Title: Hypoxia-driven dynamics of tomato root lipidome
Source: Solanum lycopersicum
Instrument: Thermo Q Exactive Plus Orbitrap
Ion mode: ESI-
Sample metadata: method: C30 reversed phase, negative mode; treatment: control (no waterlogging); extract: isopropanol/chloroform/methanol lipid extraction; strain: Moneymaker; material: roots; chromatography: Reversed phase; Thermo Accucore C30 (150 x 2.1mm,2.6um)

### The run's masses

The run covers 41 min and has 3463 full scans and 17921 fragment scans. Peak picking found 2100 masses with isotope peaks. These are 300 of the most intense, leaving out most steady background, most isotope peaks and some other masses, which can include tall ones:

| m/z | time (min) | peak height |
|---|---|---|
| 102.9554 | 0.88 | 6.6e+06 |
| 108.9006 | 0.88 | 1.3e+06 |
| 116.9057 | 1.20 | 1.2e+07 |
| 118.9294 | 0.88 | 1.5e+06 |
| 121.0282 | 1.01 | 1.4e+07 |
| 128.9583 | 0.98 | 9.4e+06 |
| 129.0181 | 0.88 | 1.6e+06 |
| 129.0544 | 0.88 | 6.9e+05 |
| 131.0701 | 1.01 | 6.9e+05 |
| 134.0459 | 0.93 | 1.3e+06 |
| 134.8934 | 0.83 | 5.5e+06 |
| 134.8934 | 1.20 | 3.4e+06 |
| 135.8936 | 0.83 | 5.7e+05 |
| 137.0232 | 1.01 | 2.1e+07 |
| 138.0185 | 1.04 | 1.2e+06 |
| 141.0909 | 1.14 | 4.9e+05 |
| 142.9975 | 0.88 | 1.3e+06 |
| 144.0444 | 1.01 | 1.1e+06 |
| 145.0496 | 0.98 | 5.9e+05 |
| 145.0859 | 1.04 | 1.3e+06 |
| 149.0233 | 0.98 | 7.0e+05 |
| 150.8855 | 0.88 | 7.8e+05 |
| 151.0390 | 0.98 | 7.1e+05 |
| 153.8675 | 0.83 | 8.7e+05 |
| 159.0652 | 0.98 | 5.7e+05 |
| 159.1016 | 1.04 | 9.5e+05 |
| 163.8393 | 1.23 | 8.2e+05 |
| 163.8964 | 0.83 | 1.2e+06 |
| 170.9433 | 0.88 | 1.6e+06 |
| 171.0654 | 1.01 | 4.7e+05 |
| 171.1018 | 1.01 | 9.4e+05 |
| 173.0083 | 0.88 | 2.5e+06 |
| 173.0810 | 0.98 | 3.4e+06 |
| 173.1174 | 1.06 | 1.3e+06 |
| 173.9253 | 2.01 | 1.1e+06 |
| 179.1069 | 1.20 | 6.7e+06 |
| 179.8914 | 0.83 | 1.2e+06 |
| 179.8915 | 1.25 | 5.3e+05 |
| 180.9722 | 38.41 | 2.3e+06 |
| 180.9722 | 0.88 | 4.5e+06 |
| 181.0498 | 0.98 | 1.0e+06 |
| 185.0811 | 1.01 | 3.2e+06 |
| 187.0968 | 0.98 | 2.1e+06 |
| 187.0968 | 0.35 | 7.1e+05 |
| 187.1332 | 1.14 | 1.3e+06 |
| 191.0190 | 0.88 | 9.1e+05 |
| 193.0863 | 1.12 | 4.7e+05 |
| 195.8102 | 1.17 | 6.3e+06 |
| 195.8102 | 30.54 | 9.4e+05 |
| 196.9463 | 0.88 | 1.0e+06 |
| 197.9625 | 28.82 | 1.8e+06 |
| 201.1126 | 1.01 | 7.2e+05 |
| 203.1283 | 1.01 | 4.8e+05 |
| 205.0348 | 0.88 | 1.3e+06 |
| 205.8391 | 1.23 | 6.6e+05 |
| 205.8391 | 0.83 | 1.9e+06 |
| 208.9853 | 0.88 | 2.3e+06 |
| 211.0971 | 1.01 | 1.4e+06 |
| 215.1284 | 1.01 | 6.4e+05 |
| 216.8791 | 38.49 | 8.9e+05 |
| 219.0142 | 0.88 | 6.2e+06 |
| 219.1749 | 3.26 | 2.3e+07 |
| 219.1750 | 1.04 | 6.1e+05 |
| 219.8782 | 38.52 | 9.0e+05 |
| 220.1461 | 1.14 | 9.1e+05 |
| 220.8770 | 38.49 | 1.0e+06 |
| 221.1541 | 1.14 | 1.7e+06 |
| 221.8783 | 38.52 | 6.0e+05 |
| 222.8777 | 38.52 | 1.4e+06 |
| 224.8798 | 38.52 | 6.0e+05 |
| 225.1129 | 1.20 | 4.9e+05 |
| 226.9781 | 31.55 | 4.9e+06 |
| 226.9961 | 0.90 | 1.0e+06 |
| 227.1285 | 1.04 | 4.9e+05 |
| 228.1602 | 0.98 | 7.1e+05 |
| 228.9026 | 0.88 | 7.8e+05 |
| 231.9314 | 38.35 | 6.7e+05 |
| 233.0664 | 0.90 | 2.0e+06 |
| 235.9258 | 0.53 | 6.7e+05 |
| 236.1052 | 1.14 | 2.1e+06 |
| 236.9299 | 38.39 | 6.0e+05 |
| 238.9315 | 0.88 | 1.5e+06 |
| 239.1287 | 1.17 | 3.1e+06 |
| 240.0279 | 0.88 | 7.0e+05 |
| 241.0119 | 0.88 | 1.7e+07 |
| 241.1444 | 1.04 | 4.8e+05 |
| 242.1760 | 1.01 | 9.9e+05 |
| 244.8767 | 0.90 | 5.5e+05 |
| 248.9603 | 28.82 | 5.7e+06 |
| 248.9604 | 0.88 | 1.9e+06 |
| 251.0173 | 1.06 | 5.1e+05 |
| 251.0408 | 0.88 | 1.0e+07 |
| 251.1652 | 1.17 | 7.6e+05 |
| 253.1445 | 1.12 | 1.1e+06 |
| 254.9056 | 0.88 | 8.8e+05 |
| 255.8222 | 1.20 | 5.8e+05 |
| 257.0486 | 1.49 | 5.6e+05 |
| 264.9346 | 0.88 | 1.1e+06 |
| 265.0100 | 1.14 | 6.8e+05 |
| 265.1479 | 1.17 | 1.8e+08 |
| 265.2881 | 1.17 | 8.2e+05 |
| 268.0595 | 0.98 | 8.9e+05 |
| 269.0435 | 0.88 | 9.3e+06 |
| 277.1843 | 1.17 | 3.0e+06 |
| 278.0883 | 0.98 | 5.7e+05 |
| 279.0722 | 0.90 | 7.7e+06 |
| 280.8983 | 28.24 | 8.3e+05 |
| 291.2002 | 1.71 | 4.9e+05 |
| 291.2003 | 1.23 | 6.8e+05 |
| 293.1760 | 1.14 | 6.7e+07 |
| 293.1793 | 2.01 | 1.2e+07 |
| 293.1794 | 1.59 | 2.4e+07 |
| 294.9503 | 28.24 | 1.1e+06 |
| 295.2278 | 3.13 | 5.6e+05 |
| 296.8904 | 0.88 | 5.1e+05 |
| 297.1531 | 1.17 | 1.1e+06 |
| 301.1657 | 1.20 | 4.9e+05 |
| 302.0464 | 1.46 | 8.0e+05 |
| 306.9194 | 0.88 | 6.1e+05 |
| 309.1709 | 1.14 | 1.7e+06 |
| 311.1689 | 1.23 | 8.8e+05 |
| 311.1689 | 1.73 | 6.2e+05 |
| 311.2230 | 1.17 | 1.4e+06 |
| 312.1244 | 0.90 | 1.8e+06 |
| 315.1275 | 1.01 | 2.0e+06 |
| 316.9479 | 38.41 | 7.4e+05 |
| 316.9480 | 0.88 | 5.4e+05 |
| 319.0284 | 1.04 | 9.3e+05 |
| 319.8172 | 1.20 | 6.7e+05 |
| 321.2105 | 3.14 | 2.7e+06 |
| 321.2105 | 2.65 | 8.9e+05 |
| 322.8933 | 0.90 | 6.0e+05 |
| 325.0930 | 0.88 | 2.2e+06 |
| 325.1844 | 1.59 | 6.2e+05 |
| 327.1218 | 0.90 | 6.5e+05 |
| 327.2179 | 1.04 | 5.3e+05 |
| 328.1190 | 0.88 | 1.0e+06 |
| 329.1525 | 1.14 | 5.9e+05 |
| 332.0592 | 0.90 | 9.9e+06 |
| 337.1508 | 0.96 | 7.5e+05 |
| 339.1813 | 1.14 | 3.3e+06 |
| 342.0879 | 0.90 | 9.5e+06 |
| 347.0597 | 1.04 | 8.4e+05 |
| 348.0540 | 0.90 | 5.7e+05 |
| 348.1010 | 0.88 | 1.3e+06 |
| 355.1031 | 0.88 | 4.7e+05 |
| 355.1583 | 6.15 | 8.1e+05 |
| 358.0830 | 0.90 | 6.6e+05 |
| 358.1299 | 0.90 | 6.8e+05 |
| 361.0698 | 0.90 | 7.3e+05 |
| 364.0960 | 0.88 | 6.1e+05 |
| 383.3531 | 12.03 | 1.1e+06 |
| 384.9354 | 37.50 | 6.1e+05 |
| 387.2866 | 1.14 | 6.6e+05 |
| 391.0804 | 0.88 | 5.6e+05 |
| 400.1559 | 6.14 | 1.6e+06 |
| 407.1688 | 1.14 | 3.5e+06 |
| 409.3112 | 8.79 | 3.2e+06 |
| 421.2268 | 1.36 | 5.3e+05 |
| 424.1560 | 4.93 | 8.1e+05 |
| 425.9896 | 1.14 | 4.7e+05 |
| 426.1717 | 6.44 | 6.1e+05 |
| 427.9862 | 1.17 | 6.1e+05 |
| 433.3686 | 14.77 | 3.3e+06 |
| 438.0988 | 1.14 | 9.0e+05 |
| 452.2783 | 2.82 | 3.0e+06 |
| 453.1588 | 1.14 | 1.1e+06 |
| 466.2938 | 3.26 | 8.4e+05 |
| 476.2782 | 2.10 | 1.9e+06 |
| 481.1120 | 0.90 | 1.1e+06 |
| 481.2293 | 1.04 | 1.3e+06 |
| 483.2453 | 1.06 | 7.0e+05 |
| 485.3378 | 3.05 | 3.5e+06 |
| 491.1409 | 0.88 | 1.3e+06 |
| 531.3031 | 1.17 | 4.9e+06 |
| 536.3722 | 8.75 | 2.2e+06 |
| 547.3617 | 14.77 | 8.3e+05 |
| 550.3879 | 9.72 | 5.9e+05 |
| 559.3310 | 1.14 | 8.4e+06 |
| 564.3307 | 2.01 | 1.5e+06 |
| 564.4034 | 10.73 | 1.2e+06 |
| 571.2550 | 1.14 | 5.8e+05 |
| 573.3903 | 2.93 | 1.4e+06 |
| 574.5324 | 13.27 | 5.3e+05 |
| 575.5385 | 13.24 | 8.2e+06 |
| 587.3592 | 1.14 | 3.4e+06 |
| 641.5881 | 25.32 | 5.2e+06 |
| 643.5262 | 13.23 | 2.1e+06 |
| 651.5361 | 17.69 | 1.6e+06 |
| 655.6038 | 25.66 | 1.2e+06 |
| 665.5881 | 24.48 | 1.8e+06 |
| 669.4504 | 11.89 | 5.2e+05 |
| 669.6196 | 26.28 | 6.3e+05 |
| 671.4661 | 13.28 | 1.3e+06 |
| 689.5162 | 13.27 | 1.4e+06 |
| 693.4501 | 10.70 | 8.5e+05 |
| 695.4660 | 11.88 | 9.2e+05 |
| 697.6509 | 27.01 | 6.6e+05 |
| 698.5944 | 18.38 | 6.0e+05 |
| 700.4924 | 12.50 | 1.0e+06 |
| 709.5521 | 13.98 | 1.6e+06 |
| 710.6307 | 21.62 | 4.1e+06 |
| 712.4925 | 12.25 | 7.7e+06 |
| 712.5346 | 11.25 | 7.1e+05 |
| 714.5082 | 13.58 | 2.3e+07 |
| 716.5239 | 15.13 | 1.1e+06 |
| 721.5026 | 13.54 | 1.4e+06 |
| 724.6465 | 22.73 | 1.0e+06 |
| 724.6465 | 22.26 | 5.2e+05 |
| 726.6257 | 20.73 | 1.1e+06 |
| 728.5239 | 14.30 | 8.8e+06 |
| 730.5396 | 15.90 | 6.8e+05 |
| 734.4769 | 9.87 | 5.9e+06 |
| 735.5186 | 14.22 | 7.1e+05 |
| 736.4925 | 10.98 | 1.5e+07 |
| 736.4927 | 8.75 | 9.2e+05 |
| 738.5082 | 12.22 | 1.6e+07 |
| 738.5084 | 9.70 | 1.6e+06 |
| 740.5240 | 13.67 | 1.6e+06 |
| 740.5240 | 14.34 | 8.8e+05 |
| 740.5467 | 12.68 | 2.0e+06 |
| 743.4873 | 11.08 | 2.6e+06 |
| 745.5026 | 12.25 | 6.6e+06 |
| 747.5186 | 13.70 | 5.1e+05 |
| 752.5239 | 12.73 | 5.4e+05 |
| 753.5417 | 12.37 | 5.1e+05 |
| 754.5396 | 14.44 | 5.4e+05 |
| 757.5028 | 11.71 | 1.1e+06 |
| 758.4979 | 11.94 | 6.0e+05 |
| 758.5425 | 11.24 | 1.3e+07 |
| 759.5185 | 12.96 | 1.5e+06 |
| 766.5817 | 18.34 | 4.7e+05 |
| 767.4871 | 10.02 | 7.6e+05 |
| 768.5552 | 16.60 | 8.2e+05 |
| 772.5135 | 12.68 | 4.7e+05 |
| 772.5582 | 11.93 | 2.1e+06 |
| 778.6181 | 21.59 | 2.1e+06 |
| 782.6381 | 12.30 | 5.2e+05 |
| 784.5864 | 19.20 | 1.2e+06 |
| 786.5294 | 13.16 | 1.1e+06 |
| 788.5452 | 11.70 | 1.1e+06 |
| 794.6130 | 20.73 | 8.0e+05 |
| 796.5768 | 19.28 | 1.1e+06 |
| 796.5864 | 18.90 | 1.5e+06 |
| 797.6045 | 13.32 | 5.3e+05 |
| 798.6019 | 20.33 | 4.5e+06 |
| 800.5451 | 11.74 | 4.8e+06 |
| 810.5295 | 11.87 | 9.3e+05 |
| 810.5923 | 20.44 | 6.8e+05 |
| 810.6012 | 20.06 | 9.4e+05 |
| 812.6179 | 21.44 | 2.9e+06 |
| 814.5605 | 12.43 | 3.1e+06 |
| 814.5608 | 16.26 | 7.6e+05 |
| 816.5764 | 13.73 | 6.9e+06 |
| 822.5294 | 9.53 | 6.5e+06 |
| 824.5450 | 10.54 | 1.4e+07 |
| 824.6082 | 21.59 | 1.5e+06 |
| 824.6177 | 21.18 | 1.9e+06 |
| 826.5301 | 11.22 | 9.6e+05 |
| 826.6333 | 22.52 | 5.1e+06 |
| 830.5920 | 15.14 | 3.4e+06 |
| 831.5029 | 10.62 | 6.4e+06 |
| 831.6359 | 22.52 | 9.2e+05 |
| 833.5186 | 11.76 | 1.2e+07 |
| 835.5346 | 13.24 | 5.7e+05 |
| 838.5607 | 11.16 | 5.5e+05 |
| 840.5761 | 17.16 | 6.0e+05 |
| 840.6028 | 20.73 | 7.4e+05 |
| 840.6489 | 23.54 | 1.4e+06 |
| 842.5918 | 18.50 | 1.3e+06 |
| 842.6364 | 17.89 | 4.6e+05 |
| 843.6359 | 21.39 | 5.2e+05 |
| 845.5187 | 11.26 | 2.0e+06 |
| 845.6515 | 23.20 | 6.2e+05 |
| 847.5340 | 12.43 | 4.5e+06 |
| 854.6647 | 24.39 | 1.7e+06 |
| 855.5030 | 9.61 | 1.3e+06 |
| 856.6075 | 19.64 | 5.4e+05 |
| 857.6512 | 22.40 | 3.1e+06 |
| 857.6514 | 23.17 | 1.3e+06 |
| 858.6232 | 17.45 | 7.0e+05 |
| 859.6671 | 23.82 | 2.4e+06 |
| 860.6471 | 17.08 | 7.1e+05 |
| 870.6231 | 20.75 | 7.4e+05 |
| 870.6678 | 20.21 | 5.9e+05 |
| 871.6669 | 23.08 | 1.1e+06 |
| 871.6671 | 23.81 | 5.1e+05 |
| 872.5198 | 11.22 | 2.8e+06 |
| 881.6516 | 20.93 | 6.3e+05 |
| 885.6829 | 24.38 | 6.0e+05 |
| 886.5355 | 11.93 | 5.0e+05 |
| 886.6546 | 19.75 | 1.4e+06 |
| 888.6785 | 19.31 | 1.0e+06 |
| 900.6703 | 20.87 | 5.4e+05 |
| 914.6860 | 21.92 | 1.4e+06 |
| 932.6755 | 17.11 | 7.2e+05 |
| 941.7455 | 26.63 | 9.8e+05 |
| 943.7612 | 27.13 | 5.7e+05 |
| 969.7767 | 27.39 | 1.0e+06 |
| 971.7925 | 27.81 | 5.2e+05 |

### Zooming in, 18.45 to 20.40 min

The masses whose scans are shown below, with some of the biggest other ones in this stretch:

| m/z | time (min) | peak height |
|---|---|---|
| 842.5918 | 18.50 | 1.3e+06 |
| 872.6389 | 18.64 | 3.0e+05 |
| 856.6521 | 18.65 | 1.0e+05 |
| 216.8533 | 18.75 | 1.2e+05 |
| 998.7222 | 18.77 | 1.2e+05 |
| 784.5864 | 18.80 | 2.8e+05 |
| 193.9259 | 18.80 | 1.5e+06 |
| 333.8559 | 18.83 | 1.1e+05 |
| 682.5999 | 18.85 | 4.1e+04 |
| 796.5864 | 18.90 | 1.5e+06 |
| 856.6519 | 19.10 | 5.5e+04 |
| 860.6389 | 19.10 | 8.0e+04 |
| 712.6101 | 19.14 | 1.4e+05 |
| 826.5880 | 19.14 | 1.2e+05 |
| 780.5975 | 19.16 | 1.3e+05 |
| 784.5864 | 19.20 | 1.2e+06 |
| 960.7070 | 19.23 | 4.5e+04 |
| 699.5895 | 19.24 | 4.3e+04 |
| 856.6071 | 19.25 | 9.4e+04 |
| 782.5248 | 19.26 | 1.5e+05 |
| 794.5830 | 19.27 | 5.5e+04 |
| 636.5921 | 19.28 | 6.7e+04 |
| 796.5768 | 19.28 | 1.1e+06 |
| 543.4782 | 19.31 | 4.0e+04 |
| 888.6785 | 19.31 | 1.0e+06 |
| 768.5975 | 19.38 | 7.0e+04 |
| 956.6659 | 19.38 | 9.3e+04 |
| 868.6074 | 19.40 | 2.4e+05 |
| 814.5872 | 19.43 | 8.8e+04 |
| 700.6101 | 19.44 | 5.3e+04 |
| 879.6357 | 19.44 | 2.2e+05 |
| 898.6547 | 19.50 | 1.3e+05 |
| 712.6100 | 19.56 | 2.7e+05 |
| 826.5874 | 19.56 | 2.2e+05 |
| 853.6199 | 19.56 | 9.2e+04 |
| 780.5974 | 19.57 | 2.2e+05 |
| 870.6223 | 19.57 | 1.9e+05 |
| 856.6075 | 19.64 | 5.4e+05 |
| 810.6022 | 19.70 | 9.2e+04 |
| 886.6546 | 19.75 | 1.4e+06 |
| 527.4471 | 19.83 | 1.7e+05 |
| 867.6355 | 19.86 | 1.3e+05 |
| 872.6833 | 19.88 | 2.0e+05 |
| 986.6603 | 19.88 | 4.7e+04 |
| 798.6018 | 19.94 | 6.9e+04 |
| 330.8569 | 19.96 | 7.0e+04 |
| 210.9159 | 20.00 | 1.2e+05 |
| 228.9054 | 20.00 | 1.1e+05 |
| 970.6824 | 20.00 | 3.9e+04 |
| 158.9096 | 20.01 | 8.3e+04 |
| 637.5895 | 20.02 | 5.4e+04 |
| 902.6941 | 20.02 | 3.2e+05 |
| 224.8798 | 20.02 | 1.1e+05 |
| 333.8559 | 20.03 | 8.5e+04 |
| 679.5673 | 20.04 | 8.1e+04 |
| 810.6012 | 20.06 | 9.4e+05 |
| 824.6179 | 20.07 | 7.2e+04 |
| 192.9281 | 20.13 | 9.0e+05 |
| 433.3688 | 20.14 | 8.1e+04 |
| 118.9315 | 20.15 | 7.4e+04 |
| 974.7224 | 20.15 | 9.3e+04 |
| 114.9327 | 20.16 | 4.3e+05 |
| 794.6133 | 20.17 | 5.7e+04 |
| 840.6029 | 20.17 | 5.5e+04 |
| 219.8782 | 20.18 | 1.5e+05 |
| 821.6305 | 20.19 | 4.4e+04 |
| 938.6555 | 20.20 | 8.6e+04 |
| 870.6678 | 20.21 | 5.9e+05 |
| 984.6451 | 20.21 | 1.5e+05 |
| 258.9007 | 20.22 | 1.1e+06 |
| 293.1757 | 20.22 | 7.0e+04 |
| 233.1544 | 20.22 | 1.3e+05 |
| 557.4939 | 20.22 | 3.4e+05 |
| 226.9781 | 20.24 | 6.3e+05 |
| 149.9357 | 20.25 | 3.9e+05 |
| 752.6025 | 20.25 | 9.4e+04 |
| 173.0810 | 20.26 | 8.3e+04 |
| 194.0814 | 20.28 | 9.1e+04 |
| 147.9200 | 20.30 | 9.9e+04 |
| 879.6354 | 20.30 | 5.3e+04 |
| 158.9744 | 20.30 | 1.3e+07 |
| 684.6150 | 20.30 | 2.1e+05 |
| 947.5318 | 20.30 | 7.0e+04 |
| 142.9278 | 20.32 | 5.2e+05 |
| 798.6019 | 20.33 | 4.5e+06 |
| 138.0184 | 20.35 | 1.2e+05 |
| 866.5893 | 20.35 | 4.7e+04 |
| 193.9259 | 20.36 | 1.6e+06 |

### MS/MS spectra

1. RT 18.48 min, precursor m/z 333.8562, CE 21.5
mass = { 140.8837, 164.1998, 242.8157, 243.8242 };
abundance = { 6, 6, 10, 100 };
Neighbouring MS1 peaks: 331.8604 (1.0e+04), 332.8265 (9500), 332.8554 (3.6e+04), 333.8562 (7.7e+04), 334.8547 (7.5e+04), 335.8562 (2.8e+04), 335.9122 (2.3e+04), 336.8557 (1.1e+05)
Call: Reads as inorganic or metal-containing ion.

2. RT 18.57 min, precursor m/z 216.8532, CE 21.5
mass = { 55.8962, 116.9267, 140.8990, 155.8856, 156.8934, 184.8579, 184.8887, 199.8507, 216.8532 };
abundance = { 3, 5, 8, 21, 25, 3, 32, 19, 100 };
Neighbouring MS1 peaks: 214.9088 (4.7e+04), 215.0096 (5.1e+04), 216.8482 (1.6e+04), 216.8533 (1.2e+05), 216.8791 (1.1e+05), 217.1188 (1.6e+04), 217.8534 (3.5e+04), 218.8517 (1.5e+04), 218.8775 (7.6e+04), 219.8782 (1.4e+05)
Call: Reads as inorganic or metal-containing ion. The spectrum may be mixed.

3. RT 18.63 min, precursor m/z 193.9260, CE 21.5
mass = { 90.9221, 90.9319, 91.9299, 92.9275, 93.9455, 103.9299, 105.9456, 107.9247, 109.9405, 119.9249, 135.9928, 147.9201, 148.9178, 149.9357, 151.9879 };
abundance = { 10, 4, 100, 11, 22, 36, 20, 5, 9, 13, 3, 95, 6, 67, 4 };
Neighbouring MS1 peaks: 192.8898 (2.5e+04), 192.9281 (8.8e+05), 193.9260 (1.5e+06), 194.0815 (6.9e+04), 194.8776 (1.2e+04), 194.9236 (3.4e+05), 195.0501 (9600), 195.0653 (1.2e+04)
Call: Reads as inorganic or metal-containing ion.

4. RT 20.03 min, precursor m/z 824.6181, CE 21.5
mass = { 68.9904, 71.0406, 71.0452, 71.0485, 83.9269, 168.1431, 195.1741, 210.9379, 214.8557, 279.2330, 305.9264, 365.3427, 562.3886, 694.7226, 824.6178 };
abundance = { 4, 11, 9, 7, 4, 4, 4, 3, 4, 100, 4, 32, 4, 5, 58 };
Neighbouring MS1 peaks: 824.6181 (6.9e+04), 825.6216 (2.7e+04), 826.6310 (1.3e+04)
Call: Best ion formula, uncertain: C47H87NO8P-. This spectrum alone may not be enough to confirm it.
Annotated peaks:
m/z 279.2330 C18H31O2-
m/z 365.3427 C24H45O2-
m/z 562.3886 C29H57NO7P-
m/z 824.6178 C47H87NO8P- (precursor)

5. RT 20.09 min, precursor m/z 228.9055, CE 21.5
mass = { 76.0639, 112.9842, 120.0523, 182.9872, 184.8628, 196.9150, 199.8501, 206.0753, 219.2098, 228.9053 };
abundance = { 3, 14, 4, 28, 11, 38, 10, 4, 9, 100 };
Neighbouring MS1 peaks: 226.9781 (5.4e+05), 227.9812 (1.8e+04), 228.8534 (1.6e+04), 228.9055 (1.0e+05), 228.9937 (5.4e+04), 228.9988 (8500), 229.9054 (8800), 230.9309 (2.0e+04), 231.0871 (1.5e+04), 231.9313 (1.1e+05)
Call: Reads as inorganic or metal-containing ion.

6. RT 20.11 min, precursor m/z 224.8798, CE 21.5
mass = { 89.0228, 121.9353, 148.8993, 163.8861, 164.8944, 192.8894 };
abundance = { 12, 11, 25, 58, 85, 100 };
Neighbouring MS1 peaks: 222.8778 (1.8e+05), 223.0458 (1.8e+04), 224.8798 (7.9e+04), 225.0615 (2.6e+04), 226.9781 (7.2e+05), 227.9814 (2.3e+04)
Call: Reads as inorganic or metal-containing ion.

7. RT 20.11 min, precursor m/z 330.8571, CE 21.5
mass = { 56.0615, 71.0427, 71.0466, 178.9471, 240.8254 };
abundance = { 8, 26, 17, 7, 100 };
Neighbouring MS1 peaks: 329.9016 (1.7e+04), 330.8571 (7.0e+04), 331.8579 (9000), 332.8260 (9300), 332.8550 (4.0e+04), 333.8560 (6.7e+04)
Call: Reads as inorganic or metal-containing ion.

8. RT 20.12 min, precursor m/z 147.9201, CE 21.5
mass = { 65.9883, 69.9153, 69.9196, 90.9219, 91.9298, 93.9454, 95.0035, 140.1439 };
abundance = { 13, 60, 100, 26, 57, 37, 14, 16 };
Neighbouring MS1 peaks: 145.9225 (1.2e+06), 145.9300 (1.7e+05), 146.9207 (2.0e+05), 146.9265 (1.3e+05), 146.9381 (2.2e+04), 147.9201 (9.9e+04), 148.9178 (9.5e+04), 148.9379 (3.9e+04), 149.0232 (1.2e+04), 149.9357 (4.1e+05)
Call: Reads as inorganic or metal-containing ion.

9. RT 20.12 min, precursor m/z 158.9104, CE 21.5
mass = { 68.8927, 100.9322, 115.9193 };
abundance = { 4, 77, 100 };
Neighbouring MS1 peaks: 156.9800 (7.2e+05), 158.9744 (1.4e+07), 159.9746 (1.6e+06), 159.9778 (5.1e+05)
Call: Reads as inorganic or metal-containing ion. The spectrum may be mixed.

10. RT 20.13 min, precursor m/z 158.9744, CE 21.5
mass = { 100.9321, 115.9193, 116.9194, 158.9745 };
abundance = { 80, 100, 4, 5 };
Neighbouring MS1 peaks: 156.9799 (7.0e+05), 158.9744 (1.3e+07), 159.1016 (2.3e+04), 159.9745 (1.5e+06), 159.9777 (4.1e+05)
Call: Reads as inorganic or metal-containing ion.

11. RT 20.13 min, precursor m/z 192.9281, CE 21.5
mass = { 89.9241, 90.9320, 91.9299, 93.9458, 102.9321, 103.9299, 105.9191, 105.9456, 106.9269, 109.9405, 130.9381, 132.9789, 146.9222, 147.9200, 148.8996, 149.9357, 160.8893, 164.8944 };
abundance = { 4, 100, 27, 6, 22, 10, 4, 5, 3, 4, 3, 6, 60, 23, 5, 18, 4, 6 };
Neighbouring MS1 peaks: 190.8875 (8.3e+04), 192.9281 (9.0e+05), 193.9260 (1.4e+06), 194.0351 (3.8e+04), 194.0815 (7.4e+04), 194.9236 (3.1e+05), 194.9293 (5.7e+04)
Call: Reads as inorganic or metal-containing ion.

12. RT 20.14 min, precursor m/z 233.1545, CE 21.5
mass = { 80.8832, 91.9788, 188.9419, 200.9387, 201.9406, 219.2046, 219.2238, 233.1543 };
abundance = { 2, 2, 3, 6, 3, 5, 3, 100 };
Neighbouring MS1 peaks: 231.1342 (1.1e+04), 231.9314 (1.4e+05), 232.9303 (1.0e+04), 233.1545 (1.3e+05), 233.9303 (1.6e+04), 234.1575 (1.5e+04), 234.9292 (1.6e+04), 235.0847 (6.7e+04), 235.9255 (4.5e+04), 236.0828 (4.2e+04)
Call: Reads as inorganic or metal-containing ion. This scan alone may not settle the call.

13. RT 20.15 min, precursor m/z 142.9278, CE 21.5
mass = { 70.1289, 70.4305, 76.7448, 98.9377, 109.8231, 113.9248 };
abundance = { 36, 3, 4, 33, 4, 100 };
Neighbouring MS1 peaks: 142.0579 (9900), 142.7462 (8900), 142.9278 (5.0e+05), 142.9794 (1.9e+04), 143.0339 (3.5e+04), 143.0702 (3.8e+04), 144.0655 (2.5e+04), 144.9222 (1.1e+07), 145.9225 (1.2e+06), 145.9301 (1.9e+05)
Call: Reads as inorganic or metal-containing ion. This scan alone may not settle the call.

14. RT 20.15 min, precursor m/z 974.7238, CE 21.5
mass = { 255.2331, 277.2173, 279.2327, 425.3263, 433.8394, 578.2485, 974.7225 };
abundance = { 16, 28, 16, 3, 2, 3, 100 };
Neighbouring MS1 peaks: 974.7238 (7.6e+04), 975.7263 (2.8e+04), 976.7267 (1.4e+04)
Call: Ion C57H101NO9P-, likely [M-H]- of C57H102NO9P; structure open.
Annotated peaks:
m/z 255.2331 C16H31O2-
m/z 277.2173 C18H29O2-
m/z 279.2327 C18H31O2-
m/z 425.3263 C25H45O5-
m/z 974.7225 C57H101NO9P- (precursor)

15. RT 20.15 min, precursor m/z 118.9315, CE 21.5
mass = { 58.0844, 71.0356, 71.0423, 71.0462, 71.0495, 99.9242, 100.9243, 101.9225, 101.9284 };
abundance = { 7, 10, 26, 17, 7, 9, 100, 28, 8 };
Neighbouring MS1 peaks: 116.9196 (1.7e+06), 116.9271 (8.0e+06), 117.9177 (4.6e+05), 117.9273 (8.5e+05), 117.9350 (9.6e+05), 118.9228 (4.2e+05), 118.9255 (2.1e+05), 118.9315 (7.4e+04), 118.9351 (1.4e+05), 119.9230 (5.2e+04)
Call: Reads as inorganic or metal-containing ion. The spectrum may be mixed.

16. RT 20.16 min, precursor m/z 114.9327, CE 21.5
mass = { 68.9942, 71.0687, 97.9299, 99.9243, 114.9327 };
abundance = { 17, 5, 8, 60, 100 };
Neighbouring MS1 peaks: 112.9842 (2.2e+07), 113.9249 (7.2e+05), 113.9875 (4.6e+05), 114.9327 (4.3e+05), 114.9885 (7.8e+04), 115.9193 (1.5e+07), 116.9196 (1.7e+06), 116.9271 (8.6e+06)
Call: Reads as inorganic or metal-containing ion. This scan alone may not settle the call.

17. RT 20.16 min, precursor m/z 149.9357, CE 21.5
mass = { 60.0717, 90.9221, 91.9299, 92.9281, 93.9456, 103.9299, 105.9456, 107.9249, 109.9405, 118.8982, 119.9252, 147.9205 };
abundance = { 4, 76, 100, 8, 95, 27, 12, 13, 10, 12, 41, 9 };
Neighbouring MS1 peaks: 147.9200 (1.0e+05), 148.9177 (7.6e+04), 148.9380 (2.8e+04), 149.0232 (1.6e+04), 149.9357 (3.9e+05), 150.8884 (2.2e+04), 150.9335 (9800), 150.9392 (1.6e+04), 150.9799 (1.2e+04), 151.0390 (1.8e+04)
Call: Reads as inorganic or metal-containing ion.

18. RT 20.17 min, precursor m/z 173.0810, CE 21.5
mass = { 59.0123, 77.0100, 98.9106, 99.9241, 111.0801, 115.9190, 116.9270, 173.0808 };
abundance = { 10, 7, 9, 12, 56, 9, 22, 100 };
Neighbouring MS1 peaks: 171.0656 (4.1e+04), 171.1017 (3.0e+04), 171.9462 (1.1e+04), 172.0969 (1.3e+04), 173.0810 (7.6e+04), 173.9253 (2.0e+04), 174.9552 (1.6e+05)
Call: Reads as inorganic or metal-containing ion. This scan alone may not settle the call.

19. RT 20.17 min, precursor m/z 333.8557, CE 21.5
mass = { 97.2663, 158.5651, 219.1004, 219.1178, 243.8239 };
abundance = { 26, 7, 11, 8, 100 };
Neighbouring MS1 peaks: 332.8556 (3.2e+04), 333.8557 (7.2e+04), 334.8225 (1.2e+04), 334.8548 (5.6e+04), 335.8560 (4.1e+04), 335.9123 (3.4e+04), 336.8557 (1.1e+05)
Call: Reads as inorganic or metal-containing ion. This scan alone may not settle the call.

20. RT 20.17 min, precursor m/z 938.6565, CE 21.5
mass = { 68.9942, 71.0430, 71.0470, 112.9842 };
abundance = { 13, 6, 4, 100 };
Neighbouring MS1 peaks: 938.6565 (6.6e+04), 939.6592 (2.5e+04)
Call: Best ion formula, uncertain: C50H93NNaO13-. Another ion of the same compound would help confirm this.

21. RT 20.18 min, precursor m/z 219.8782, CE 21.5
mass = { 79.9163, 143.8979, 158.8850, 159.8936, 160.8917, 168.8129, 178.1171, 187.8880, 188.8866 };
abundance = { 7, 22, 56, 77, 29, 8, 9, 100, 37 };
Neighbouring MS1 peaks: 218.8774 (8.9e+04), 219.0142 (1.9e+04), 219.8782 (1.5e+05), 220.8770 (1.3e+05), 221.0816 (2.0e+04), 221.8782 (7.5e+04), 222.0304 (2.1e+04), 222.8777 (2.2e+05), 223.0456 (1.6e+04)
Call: Reads as inorganic or metal-containing ion.

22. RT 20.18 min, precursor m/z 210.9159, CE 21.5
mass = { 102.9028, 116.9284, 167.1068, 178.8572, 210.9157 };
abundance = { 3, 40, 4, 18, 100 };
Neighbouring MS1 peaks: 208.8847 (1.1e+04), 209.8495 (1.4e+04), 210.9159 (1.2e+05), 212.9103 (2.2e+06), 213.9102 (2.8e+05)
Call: Reads as inorganic or metal-containing ion. This scan alone may not settle the call.

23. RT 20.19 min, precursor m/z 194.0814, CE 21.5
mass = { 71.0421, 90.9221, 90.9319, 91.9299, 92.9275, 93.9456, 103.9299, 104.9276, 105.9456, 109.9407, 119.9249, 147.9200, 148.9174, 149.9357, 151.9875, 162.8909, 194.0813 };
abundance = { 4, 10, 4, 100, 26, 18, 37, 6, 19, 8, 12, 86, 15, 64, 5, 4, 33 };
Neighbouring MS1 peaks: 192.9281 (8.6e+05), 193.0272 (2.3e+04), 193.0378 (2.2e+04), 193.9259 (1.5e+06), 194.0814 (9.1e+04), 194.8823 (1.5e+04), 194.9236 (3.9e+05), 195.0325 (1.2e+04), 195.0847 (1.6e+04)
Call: Reads as inorganic or metal-containing ion. The spectrum may be mixed.

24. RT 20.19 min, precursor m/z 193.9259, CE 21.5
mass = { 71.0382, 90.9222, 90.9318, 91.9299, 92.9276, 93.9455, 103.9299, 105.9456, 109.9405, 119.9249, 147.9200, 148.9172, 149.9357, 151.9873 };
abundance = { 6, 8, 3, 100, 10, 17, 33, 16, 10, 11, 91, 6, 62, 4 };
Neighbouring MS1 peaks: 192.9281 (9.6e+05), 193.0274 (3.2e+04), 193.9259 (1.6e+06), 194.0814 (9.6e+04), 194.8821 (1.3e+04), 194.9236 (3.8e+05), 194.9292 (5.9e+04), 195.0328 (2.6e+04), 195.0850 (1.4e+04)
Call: Reads as inorganic or metal-containing ion.

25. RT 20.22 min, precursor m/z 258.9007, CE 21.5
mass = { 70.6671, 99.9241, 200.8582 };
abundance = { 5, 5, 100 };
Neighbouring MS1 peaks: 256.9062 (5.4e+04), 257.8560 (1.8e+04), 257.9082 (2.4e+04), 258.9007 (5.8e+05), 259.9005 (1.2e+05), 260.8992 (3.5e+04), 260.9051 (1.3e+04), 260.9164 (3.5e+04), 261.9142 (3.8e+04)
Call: Reads as inorganic or metal-containing ion. This scan alone may not settle the call.

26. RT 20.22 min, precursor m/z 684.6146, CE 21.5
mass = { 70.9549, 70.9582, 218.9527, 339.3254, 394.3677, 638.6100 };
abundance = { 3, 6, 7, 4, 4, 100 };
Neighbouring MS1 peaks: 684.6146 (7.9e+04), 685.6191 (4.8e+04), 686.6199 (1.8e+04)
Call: The ion is C41H82NO6-. This scan alone may not settle the call.
Annotated peaks:
m/z 638.6100 C40H80NO4-

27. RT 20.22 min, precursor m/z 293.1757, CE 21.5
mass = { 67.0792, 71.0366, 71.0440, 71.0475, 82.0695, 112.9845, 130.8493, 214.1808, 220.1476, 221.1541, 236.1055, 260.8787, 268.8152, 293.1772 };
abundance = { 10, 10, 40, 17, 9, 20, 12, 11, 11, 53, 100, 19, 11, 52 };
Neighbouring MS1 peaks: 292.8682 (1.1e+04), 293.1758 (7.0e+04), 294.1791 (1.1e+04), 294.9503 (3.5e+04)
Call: Ion C17H25O4-, likely [M-H]- of C17H26O4; structure open.
Annotated peaks:
m/z 220.1476 C14H20O2-•
m/z 221.1541 C14H21O2-
m/z 236.1055 C13H16O4-•
m/z 293.1772 C17H25O4- (precursor)

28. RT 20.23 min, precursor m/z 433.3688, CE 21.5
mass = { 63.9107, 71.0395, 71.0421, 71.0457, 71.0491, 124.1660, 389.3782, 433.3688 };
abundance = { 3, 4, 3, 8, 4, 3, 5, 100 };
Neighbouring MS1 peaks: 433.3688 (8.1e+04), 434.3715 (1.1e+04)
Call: The ion is C28H49O3-. This scan alone may not settle the call.

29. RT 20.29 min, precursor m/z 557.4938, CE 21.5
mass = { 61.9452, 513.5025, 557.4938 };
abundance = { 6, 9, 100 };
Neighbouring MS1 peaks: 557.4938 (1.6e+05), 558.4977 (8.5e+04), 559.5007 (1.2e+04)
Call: Best ion formula, uncertain: C37H65O3-. This scan alone may not settle the call.
Annotated peaks:
m/z 513.5025 C36H65O-
m/z 557.4938 C37H65O3- (precursor)

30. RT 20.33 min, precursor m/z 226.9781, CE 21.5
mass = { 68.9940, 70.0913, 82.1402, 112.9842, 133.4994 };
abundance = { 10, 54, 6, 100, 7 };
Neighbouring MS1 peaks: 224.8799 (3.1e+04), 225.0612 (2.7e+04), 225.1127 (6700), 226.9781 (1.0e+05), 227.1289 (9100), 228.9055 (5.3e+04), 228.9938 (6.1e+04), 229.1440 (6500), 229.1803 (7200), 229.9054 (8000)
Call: Reads as inorganic or metal-containing ion. This scan alone may not settle the call.

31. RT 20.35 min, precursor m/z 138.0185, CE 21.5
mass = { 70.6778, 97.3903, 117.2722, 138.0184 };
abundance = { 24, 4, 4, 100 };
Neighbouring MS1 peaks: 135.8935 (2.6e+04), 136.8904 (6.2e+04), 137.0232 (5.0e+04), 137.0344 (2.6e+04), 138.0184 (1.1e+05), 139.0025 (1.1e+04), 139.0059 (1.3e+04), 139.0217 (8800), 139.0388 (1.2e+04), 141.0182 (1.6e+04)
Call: Reads as inorganic or metal-containing ion. This scan alone may not settle the call.

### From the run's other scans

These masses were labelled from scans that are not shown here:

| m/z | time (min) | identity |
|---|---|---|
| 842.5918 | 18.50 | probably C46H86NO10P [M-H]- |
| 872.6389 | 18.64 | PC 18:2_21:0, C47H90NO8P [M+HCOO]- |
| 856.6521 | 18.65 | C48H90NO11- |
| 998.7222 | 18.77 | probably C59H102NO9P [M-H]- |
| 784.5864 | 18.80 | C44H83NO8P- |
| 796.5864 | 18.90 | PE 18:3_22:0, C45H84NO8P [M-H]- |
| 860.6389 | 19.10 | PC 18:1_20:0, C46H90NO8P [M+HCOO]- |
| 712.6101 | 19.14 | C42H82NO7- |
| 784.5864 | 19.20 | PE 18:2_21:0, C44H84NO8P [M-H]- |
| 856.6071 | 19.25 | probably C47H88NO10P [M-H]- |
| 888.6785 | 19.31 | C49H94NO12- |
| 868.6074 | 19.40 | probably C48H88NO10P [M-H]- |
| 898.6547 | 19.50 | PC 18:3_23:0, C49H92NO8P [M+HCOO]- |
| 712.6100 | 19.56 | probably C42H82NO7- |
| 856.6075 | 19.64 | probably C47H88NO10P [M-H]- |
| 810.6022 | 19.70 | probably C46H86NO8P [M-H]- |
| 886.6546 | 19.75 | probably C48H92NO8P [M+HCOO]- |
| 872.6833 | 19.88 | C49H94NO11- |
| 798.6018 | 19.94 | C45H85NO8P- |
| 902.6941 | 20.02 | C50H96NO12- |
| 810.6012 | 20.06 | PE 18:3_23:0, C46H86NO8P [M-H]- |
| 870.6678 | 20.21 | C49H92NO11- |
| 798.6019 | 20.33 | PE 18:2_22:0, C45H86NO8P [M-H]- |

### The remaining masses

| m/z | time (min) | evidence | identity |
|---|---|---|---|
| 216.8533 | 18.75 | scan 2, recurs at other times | probably an inorganic or metal-containing ion (perhaps background, or a peak's tail) |
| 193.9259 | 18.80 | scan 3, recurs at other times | probably an inorganic or metal-containing ion (perhaps background, or a peak's tail) |
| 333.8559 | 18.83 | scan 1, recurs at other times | probably an inorganic or metal-containing ion (perhaps background, or a peak's tail) |
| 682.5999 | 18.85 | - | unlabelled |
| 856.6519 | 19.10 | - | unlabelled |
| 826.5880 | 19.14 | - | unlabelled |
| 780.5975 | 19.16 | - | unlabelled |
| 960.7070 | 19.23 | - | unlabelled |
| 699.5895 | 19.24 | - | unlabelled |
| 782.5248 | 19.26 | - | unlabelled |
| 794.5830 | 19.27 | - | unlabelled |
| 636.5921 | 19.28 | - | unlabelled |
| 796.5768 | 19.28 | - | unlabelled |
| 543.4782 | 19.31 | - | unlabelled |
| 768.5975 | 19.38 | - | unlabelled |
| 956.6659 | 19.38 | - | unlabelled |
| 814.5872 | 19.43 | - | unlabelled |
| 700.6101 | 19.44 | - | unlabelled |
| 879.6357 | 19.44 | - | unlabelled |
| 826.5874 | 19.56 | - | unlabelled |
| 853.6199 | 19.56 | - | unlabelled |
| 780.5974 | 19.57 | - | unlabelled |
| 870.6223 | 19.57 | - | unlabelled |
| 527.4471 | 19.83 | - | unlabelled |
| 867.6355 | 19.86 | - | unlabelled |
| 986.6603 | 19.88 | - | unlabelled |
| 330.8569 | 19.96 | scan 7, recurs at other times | probably an inorganic or metal-containing ion (perhaps background, or a peak's tail) |
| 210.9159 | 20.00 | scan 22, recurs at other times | probably an inorganic or metal-containing ion (perhaps background, or a peak's tail) |
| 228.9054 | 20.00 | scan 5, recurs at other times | probably an inorganic or metal-containing ion (perhaps background, or a peak's tail) |
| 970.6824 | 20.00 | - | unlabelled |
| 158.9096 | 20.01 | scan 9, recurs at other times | probably an inorganic or metal-containing ion (perhaps background, or a peak's tail) |
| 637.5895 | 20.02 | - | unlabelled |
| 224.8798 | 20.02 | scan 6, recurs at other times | probably an inorganic or metal-containing ion (perhaps background, or a peak's tail) |
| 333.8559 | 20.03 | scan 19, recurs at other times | probably an inorganic or metal-containing ion (perhaps background, or a peak's tail) |
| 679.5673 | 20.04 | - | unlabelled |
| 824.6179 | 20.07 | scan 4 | tentatively C47H87NO8P- |
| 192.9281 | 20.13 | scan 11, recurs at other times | probably an inorganic or metal-containing ion (perhaps background, or a peak's tail) |
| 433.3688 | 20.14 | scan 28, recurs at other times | probably C28H49O3- (perhaps background, or a peak's tail) |
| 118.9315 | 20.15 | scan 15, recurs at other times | probably an inorganic or metal-containing ion (perhaps background, or a peak's tail) |
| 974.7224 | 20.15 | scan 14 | probably C57H102NO9P [M-H]- |
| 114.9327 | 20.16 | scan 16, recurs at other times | probably an inorganic or metal-containing ion (perhaps background, or a peak's tail) |
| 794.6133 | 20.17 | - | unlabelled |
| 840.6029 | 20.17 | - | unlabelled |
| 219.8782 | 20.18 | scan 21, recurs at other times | probably an inorganic or metal-containing ion (perhaps background, or a peak's tail) |
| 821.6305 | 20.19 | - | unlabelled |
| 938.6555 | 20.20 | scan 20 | tentatively C50H93NNaO13- |
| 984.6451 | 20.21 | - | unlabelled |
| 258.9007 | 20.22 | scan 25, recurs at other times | probably an inorganic or metal-containing ion (perhaps background, or a peak's tail) |
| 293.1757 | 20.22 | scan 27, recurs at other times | probably C17H26O4 [M-H]- (perhaps background, or a peak's tail) |
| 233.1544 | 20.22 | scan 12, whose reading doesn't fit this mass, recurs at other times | unlabelled (perhaps background, or a peak's tail) |
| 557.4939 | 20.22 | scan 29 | tentatively C37H65O3- |
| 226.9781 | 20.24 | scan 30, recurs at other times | probably an inorganic or metal-containing ion (perhaps background, or a peak's tail) |
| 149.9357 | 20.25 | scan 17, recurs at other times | probably an inorganic or metal-containing ion (perhaps background, or a peak's tail) |
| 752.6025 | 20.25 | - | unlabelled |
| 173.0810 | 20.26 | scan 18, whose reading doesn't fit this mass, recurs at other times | unlabelled (perhaps background, or a peak's tail) |
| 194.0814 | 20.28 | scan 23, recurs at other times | probably an inorganic or metal-containing ion (perhaps background, or a peak's tail) |
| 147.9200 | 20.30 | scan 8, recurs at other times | probably an inorganic or metal-containing ion (perhaps background, or a peak's tail) |
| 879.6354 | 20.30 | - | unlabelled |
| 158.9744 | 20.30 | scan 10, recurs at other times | probably an inorganic or metal-containing ion (perhaps background, or a peak's tail) |
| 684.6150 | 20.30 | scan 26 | probably C41H82NO6- |
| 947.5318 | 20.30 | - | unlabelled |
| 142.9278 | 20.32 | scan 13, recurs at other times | probably an inorganic or metal-containing ion (perhaps background, or a peak's tail) |
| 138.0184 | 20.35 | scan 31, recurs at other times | probably an inorganic or metal-containing ion (perhaps background, or a peak's tail) |
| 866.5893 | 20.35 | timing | probably [M-H+HCOONa]- of the molecule that gives 798.6019 (PE 18:2_22:0) |
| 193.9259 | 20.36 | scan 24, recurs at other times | probably an inorganic or metal-containing ion (perhaps background, or a peak's tail) |

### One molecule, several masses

- At 20.33 min, 2 masses probably come from one molecule, PE 18:2_22:0 (C45H86NO8P): 798.6019 [M-H]- and 866.5893 [M-H+HCOONa]-.